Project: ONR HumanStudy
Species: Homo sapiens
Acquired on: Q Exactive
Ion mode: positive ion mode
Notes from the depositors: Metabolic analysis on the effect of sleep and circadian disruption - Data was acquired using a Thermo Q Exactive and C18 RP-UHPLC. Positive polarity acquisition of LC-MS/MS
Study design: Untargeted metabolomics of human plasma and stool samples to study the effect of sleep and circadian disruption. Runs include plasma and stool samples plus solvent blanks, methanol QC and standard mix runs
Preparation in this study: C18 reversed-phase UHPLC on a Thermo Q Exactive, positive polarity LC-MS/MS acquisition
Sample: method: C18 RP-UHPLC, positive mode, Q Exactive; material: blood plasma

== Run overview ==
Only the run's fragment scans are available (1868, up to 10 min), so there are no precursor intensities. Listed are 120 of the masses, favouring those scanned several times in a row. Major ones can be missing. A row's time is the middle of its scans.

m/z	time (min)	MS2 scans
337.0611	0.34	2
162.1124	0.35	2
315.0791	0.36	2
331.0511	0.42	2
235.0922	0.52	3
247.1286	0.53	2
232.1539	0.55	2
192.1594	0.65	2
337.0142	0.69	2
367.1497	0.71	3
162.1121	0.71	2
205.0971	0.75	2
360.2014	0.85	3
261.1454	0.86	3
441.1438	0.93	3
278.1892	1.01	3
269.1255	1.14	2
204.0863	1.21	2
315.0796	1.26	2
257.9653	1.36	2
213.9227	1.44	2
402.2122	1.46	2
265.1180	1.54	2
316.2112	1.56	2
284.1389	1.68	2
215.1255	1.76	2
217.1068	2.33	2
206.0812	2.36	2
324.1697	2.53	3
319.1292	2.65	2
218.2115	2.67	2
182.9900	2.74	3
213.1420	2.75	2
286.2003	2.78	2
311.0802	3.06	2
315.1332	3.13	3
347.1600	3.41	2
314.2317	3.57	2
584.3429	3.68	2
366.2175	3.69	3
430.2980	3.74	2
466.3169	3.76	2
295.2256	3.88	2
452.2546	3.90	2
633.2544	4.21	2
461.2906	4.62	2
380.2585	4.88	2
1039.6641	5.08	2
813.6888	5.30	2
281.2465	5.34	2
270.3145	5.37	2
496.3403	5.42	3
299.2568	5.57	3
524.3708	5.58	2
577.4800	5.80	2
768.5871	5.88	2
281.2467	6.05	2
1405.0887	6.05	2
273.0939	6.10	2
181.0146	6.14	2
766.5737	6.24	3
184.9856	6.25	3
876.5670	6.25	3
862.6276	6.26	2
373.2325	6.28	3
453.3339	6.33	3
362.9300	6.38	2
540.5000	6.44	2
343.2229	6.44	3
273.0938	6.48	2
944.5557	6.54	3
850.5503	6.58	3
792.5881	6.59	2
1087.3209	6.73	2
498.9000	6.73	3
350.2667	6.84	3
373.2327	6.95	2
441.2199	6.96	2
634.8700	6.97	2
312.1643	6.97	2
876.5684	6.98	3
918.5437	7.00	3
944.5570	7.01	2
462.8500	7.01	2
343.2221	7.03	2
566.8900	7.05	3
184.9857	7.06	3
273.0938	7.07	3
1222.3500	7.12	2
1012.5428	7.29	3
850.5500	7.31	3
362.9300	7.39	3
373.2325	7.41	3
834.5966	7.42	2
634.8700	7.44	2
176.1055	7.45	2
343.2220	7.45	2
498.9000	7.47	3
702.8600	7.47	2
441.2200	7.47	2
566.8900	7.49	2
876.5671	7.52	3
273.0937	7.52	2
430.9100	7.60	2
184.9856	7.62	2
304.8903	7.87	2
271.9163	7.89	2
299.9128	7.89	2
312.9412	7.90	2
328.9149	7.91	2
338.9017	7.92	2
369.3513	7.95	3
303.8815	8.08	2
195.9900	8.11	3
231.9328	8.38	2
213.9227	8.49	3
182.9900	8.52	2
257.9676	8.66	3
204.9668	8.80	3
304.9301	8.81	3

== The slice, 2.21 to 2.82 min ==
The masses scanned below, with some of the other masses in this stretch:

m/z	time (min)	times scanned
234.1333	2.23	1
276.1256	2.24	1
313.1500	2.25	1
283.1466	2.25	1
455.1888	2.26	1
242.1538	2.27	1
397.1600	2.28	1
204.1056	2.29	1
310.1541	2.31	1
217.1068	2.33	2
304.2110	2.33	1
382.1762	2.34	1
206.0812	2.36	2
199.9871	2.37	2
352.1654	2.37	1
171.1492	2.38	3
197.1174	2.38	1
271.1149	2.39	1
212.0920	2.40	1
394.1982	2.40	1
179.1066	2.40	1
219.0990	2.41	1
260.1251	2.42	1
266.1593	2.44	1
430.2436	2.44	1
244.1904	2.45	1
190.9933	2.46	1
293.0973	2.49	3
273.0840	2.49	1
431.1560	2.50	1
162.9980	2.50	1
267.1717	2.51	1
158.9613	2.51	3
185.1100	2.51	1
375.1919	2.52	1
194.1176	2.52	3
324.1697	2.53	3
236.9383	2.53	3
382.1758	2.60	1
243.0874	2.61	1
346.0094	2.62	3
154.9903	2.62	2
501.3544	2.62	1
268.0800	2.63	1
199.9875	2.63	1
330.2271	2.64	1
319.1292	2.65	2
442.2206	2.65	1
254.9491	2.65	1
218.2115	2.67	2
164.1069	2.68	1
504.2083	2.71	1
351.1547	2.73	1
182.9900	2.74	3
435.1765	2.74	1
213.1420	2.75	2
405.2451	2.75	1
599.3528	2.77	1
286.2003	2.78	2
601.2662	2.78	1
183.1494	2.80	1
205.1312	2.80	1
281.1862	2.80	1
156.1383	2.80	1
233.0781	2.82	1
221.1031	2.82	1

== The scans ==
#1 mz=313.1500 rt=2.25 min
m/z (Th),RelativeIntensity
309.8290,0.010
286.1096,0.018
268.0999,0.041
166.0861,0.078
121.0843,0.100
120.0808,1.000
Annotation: Low-mass fragments fit 120.0808 C8H10N+. Often a marker: 120.0808 (phenylalanine immonium); isomers are possible. Tentative formulas, best first: C13H21N4O5+ 0.21. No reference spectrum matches.

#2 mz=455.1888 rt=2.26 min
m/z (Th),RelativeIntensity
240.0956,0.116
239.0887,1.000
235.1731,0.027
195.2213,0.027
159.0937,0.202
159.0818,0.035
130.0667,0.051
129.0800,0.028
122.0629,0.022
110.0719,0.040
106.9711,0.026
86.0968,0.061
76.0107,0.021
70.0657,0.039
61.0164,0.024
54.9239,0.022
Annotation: Likely Lactone G (AA-DEG), O=C1CCCCC(=O)OCCOCCO1 (C10H16O5, [2M+Na]+). Another ion of the same compound would help confirm this. (p = 0.80).
Peak assignments: m/z 239.0887 C10H16NaO5+

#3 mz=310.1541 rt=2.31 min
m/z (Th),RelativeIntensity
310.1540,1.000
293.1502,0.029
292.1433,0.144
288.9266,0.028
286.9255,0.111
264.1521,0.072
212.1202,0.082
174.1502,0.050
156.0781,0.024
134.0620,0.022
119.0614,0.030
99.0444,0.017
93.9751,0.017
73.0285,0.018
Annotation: Tentative composition C18H20N3O2+.

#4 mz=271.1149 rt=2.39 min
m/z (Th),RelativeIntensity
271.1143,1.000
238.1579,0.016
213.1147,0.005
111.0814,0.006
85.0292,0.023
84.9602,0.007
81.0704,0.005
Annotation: Low-mass fragments fit 111.0814 C7H11O+, 85.0292 C4H5O2+, 81.0704 C6H9+. Formula: undetermined. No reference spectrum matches.

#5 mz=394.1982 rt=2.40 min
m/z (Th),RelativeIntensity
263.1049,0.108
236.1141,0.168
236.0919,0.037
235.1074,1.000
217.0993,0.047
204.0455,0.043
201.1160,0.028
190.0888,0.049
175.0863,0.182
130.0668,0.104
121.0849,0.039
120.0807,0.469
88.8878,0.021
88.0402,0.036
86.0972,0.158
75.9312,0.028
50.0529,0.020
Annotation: C19H28N3O6+; most likely C19H27N3O6 as [M+H]+. No structure assigned. (p = 0.98).
Peak assignments: m/z 86.0972 C5H12N+; m/z 120.0807 C8H10N+; m/z 175.0863 C10H11N2O+; m/z 235.1074 C12H15N2O3+; m/z 236.1141 C9H18NO6+

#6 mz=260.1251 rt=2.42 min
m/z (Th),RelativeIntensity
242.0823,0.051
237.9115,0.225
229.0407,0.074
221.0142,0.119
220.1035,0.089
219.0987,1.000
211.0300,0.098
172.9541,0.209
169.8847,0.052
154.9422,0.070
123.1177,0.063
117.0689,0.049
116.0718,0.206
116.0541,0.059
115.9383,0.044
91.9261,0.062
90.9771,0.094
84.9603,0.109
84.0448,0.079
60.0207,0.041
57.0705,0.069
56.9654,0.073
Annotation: Low-mass fragments fit 123.1177 C9H15+, 84.0448 C4H6NO+, 57.0705 C4H9+. Formula: undetermined. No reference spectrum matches.

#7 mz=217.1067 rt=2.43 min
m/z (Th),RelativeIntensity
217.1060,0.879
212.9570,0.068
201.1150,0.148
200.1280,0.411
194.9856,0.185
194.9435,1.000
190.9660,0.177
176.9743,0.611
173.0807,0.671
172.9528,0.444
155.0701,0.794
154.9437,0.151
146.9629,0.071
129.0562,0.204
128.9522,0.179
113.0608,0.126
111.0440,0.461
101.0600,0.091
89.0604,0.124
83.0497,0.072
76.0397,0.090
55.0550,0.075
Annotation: Elutes with scan 2, and together they fit one molecule, C10H16O5, as [2M+Na]+ there and [M+H]+ here. So this ion is probably C10H17O5+.

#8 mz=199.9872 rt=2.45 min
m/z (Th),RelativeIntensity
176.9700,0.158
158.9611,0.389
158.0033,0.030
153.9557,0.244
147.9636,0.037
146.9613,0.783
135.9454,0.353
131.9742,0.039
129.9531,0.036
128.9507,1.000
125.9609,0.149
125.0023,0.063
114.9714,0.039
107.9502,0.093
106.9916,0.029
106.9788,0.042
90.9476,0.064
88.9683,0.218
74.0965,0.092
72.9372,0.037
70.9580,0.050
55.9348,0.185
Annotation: Reads as inorganic or metal-containing ion. (p = 0.80)

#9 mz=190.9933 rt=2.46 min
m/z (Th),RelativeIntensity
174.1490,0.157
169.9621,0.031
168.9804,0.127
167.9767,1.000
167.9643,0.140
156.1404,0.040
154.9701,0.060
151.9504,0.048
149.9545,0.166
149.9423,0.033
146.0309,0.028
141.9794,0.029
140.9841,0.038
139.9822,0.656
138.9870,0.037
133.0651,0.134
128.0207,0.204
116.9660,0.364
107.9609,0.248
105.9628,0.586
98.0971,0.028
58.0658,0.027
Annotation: Reads as inorganic or metal-containing ion. (p = 0.80)

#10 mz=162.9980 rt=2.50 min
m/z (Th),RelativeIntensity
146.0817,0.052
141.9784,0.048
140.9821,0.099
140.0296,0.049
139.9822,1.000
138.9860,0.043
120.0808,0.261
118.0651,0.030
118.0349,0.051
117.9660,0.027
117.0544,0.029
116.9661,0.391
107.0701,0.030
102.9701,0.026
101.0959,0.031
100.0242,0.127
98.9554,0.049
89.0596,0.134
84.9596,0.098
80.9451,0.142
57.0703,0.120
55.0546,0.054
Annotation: Reads as inorganic or metal-containing ion. (p = 0.80)

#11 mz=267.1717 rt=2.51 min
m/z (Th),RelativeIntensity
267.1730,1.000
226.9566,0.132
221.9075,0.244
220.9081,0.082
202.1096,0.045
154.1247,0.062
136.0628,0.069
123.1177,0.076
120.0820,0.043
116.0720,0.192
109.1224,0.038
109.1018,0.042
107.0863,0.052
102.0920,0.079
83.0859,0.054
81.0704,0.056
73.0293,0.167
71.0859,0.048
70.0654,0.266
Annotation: Low-mass fragments fit 123.1177 C9H15+, 109.1018 C8H13+, 107.0863 C8H11+, 102.0920 C5H12NO+, 83.0859 C6H11+, 81.0704 C6H9+, 73.0293 C3H5O2+, 71.0859 C5H11+, 70.0654 C4H8N+. Often a marker: 70.0654 (proline immonium); isomers are possible. Formula: undetermined. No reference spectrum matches.

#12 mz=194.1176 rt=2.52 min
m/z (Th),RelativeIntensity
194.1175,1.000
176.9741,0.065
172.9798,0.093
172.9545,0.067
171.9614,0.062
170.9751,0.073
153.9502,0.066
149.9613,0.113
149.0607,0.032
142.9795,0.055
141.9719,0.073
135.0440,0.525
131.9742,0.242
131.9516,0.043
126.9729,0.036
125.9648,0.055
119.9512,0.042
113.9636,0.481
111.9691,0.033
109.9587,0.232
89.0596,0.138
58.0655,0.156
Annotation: Tentative composition C11H16NO2+.

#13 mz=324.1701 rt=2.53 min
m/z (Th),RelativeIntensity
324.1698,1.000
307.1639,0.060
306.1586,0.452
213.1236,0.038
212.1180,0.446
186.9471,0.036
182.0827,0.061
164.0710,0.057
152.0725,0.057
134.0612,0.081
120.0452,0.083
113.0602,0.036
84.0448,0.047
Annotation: Tentative composition C19H22N3O2+. (p = 0.68).
Peak assignments: m/z 84.0448 C4H6NO+; m/z 113.0602 C6H9O2+; m/z 120.0452 C7H6NO+; m/z 164.0710 C9H10NO2+; m/z 182.0827 C12H10N2+•; m/z 212.1180 C13H14N3+; m/z 306.1586 C19H20N3O+ (H2O lost); m/z 324.1698 precursor
Structure candidates for C19H21N3O2 [M+H]+, most likely first: O=C(Nc1ccc(N2CCc3ccccc32)cn1)C1CCOCC1, p=0.10; something else, p=0.90

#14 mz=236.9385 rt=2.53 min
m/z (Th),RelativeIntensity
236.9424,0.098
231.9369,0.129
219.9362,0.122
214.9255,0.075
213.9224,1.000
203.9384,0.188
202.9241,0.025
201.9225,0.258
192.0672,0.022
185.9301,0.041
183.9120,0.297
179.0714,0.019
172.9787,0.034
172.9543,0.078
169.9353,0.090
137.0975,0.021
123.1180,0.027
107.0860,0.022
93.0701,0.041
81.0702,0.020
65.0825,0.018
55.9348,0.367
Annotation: Reads as inorganic or metal-containing ion. (p = 0.80)

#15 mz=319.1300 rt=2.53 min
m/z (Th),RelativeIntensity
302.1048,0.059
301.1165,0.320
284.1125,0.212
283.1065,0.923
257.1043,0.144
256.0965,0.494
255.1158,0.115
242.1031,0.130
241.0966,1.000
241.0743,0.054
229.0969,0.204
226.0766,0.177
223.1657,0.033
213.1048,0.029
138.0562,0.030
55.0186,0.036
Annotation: C16H19N2O5+; most likely C16H18N2O5 as [M+H]+. No structure assigned. (p = 0.99).
Peak assignments: m/z 229.0969 C13H13N2O2+ (C3H6O3 lost); m/z 241.0966 C14H13N2O2+ (C2H6O3 lost); m/z 242.1031 C11H16NO5+ (C5H3N lost); m/z 256.0965 C15H14NO3+ (CH5NO2 lost); m/z 257.1043 C15H15NO3+•; m/z 283.1065 C16H15N2O3+ (2 H2O lost); m/z 301.1165 C16H17N2O4+ (H2O lost)
Structure candidates for C16H18N2O5 [M+H]+, most likely first: C=CC1=C(C)C(=O)NC1(O)C=C1NC(=O)C(CCC(=O)O)=C1C, p=0.19; C=CC1=C(C)C(=O)NC1=CC1(O)NC(=O)C(CCC(=O)O)=C1C, p=0.08; C=CC1=C(C)C(O)(C=C2NC(=O)C(CCC(=O)O)=C2C)NC1=O, p=0.06; something else, p=0.67

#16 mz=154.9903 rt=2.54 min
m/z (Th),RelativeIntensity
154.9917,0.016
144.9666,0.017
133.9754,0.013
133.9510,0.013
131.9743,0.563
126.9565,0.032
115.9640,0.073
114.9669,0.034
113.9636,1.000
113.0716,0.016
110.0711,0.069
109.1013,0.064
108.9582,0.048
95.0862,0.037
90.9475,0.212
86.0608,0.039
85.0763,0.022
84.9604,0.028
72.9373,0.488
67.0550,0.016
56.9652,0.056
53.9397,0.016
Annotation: Reads as inorganic or metal-containing ion. (p = 0.80)

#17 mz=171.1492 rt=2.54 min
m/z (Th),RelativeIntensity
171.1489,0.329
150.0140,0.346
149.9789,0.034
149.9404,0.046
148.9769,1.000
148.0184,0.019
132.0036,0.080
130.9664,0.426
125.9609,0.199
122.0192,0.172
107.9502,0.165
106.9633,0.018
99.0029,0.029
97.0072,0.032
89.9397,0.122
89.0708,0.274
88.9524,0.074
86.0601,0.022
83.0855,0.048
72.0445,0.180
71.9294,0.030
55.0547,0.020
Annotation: Tentative composition C9H19N2O+. A better scan would help confirm this. Much of the strong signal is not assigned to this ion.

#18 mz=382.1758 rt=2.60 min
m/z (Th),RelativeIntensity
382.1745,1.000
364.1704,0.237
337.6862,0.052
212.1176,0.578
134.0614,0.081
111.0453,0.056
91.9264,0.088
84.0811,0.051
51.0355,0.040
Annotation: Tentative composition C21H24N3O4+. (p = 0.50).
Peak assignments: m/z 84.0811 C5H10N+; m/z 212.1176 C13H14N3+; m/z 382.1745 precursor

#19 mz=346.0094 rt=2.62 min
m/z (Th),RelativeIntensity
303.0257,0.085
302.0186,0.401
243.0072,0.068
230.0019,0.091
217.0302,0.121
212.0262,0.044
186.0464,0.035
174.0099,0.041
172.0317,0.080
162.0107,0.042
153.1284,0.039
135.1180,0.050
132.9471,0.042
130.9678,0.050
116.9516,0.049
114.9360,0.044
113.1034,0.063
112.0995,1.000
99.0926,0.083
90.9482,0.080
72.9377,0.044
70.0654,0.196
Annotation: Likely iron adduct ion: FeC10H14N2O8+. A better scan would help confirm this. (p = 0.70)

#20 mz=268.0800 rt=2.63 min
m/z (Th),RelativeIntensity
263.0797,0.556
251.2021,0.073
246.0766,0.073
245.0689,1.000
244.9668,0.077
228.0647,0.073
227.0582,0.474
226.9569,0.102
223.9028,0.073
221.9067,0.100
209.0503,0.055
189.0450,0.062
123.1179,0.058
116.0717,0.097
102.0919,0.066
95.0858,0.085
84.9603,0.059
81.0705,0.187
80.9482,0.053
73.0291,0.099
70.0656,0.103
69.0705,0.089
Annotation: Low-mass fragments fit 102.0919 C5H12NO+, 95.0858 C7H11+, 81.0705 C6H9+, 73.0291 C3H5O2+, 70.0656 C4H8N+, 69.0705 C5H9+. Formula: undetermined. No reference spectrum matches.

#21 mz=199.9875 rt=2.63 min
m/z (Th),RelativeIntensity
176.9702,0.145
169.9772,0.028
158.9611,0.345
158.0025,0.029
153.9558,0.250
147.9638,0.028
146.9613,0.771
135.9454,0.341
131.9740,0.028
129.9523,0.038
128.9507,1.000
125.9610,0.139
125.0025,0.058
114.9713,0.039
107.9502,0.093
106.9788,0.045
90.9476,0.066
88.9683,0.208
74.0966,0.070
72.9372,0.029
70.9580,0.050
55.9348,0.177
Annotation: Reads as inorganic or metal-containing ion. (p = 0.80)

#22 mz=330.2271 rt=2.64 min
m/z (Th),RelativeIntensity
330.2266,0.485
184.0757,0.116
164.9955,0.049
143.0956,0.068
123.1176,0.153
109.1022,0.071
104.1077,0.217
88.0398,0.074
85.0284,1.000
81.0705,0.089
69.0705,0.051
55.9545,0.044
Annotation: Tentative composition C17H32NO5+. (p = 0.86).
Peak assignments: m/z 69.0705 C5H9+; m/z 81.0705 C6H9+; m/z 85.0284 C4H5O2+; m/z 88.0398 C3H6NO2+; m/z 104.1077 C5H14NO+; m/z 123.1176 C9H15+; m/z 330.2266 precursor

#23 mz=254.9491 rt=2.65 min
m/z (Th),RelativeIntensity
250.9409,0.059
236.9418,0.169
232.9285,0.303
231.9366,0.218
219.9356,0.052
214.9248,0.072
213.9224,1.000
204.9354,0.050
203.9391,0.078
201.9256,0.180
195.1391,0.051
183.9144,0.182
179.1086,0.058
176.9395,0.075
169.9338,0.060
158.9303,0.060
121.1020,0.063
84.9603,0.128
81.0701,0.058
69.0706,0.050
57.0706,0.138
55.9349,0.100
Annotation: Reads as inorganic or metal-containing ion. (p = 0.80)

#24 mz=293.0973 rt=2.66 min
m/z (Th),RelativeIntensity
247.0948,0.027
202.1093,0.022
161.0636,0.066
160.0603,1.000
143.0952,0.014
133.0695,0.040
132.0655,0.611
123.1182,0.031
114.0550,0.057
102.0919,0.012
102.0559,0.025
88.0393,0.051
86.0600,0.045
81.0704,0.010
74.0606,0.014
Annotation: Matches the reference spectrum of EDTA. Formula C10H16N2O8, ion [M+H]+, structure O=C(O)CN(CCN(CC(=O)O)CC(=O)O)CC(=O)O.
Peak assignments: m/z 86.0600 C4H8NO+; m/z 88.0393 C3H6NO2+; m/z 102.0559 C4H8NO2+; m/z 114.0550 C5H8NO2+; m/z 132.0655 C5H10NO3+; m/z 160.0603 C6H10NO4+ (piece *CCN(CC(=O)O)CC(=O)O)

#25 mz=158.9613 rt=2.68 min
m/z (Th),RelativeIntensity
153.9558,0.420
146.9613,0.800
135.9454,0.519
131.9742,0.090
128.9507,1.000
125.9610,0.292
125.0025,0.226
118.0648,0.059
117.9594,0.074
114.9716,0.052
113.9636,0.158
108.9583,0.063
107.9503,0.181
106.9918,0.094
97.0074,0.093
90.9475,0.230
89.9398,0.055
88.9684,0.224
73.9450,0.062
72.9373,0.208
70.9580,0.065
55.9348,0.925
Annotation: Reads as salt cluster ion. (p = 0.80)

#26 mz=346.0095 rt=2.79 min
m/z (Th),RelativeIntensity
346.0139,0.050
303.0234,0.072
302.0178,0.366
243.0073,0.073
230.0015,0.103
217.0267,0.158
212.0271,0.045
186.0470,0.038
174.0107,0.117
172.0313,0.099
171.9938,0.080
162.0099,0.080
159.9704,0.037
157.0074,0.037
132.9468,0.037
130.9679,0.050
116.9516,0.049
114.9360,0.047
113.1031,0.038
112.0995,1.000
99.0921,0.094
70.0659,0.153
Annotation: Low-mass fragments fit 99.0921 C5H11N2+, 70.0659 C4H8N+. Often a marker: 70.0659 (proline immonium); isomers are possible. Formula: undetermined. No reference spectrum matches.

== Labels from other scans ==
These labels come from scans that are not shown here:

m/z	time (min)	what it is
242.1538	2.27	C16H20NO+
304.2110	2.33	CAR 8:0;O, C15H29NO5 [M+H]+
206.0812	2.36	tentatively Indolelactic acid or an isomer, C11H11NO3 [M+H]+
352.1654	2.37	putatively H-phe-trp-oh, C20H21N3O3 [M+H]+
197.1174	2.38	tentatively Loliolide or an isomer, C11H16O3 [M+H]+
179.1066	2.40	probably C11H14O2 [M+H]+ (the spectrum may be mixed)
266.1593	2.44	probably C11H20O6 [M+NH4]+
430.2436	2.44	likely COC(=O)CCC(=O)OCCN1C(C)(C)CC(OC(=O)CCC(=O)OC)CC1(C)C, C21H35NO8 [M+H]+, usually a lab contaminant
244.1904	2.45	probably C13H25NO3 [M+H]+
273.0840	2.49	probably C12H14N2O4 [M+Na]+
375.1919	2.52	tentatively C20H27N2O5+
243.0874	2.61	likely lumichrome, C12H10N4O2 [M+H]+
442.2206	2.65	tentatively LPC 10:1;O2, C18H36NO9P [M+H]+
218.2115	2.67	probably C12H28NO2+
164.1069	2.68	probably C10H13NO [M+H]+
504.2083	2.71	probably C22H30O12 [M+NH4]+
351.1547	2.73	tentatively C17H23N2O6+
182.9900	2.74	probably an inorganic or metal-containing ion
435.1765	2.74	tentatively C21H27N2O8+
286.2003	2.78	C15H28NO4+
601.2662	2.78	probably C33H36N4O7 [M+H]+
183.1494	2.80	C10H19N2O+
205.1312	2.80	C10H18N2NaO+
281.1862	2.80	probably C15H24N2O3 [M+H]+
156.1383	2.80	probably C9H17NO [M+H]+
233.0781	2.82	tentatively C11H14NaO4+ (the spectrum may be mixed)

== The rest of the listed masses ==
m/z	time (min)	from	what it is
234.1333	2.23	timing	probably [M+NH4]+ of the molecule that gives 455.1888 (likely Lactone G (AA-DEG)), usually a lab contaminant
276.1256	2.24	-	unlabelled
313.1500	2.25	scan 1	unlabelled
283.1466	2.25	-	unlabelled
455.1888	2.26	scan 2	likely Lactone G (AA-DEG), C10H16O5 [2M+Na]+, usually a lab contaminant
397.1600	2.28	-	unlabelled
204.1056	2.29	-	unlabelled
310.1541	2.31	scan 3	tentatively C18H20N3O2+
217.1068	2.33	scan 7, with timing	probably [M+H]+ of the molecule that gives 455.1888 (likely Lactone G (AA-DEG)), usually a lab contaminant
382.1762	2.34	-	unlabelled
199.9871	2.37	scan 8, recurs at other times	probably an inorganic or metal-containing ion (perhaps background, or a peak's tail)
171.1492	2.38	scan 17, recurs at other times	tentatively C9H19N2O+ (the spectrum may be mixed) (perhaps background, or a peak's tail)
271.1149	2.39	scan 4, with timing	probably [M+Na]+ of the molecule that gives 266.1593 (C11H20O6)
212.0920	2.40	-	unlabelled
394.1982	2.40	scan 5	probably C19H27N3O6 [M+H]+
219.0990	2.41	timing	probably [M+Na]+ of the molecule that gives 197.1174 (tentatively Loliolide or an isomer)
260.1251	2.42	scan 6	unlabelled
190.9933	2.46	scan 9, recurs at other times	probably an inorganic or metal-containing ion (perhaps background, or a peak's tail)
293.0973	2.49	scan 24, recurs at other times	putatively EDTA, C10H16N2O8 [M+H]+, usually a lab contaminant (perhaps background, or a peak's tail)
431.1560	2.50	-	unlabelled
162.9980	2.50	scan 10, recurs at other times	probably an inorganic or metal-containing ion (perhaps background, or a peak's tail)
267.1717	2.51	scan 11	unlabelled
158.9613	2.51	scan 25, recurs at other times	probably a salt cluster ion (perhaps background, or a peak's tail)
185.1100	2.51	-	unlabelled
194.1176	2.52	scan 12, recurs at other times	tentatively C11H16NO2+ (perhaps background, or a peak's tail)
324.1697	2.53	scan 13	tentatively C19H22N3O2+
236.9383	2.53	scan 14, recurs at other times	probably an inorganic or metal-containing ion (perhaps background, or a peak's tail)
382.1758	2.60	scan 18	tentatively C21H24N3O4+
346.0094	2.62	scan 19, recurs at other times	probably an iron adduct ion (perhaps background, or a peak's tail)
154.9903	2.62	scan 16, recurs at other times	probably an inorganic or metal-containing ion (perhaps background, or a peak's tail)
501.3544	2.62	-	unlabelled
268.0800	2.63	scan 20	unlabelled
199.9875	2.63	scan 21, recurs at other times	probably an inorganic or metal-containing ion (perhaps background, or a peak's tail)
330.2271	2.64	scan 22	tentatively C17H32NO5+
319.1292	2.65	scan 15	probably C16H18N2O5 [M+H]+
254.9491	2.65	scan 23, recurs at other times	probably an inorganic or metal-containing ion (perhaps background, or a peak's tail)
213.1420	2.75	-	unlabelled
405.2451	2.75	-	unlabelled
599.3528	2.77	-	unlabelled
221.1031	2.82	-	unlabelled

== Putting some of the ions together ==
- At 2.26 min, 3 masses probably come from one molecule, likely Lactone G (AA-DEG) (C10H16O5), usually a lab contaminant: 455.1888 [2M+Na]+, 217.1068 [M+H]+ and 234.1333 [M+NH4]+.
- At 2.38 min, 2 masses probably come from one molecule, tentatively Loliolide or an isomer (C11H16O3): 197.1174 [M+H]+ and 219.0990 [M+Na]+.
- At 2.44 min, 2 masses probably come from one molecule, C11H20O6: 266.1593 [M+NH4]+ and 271.1149 [M+Na]+.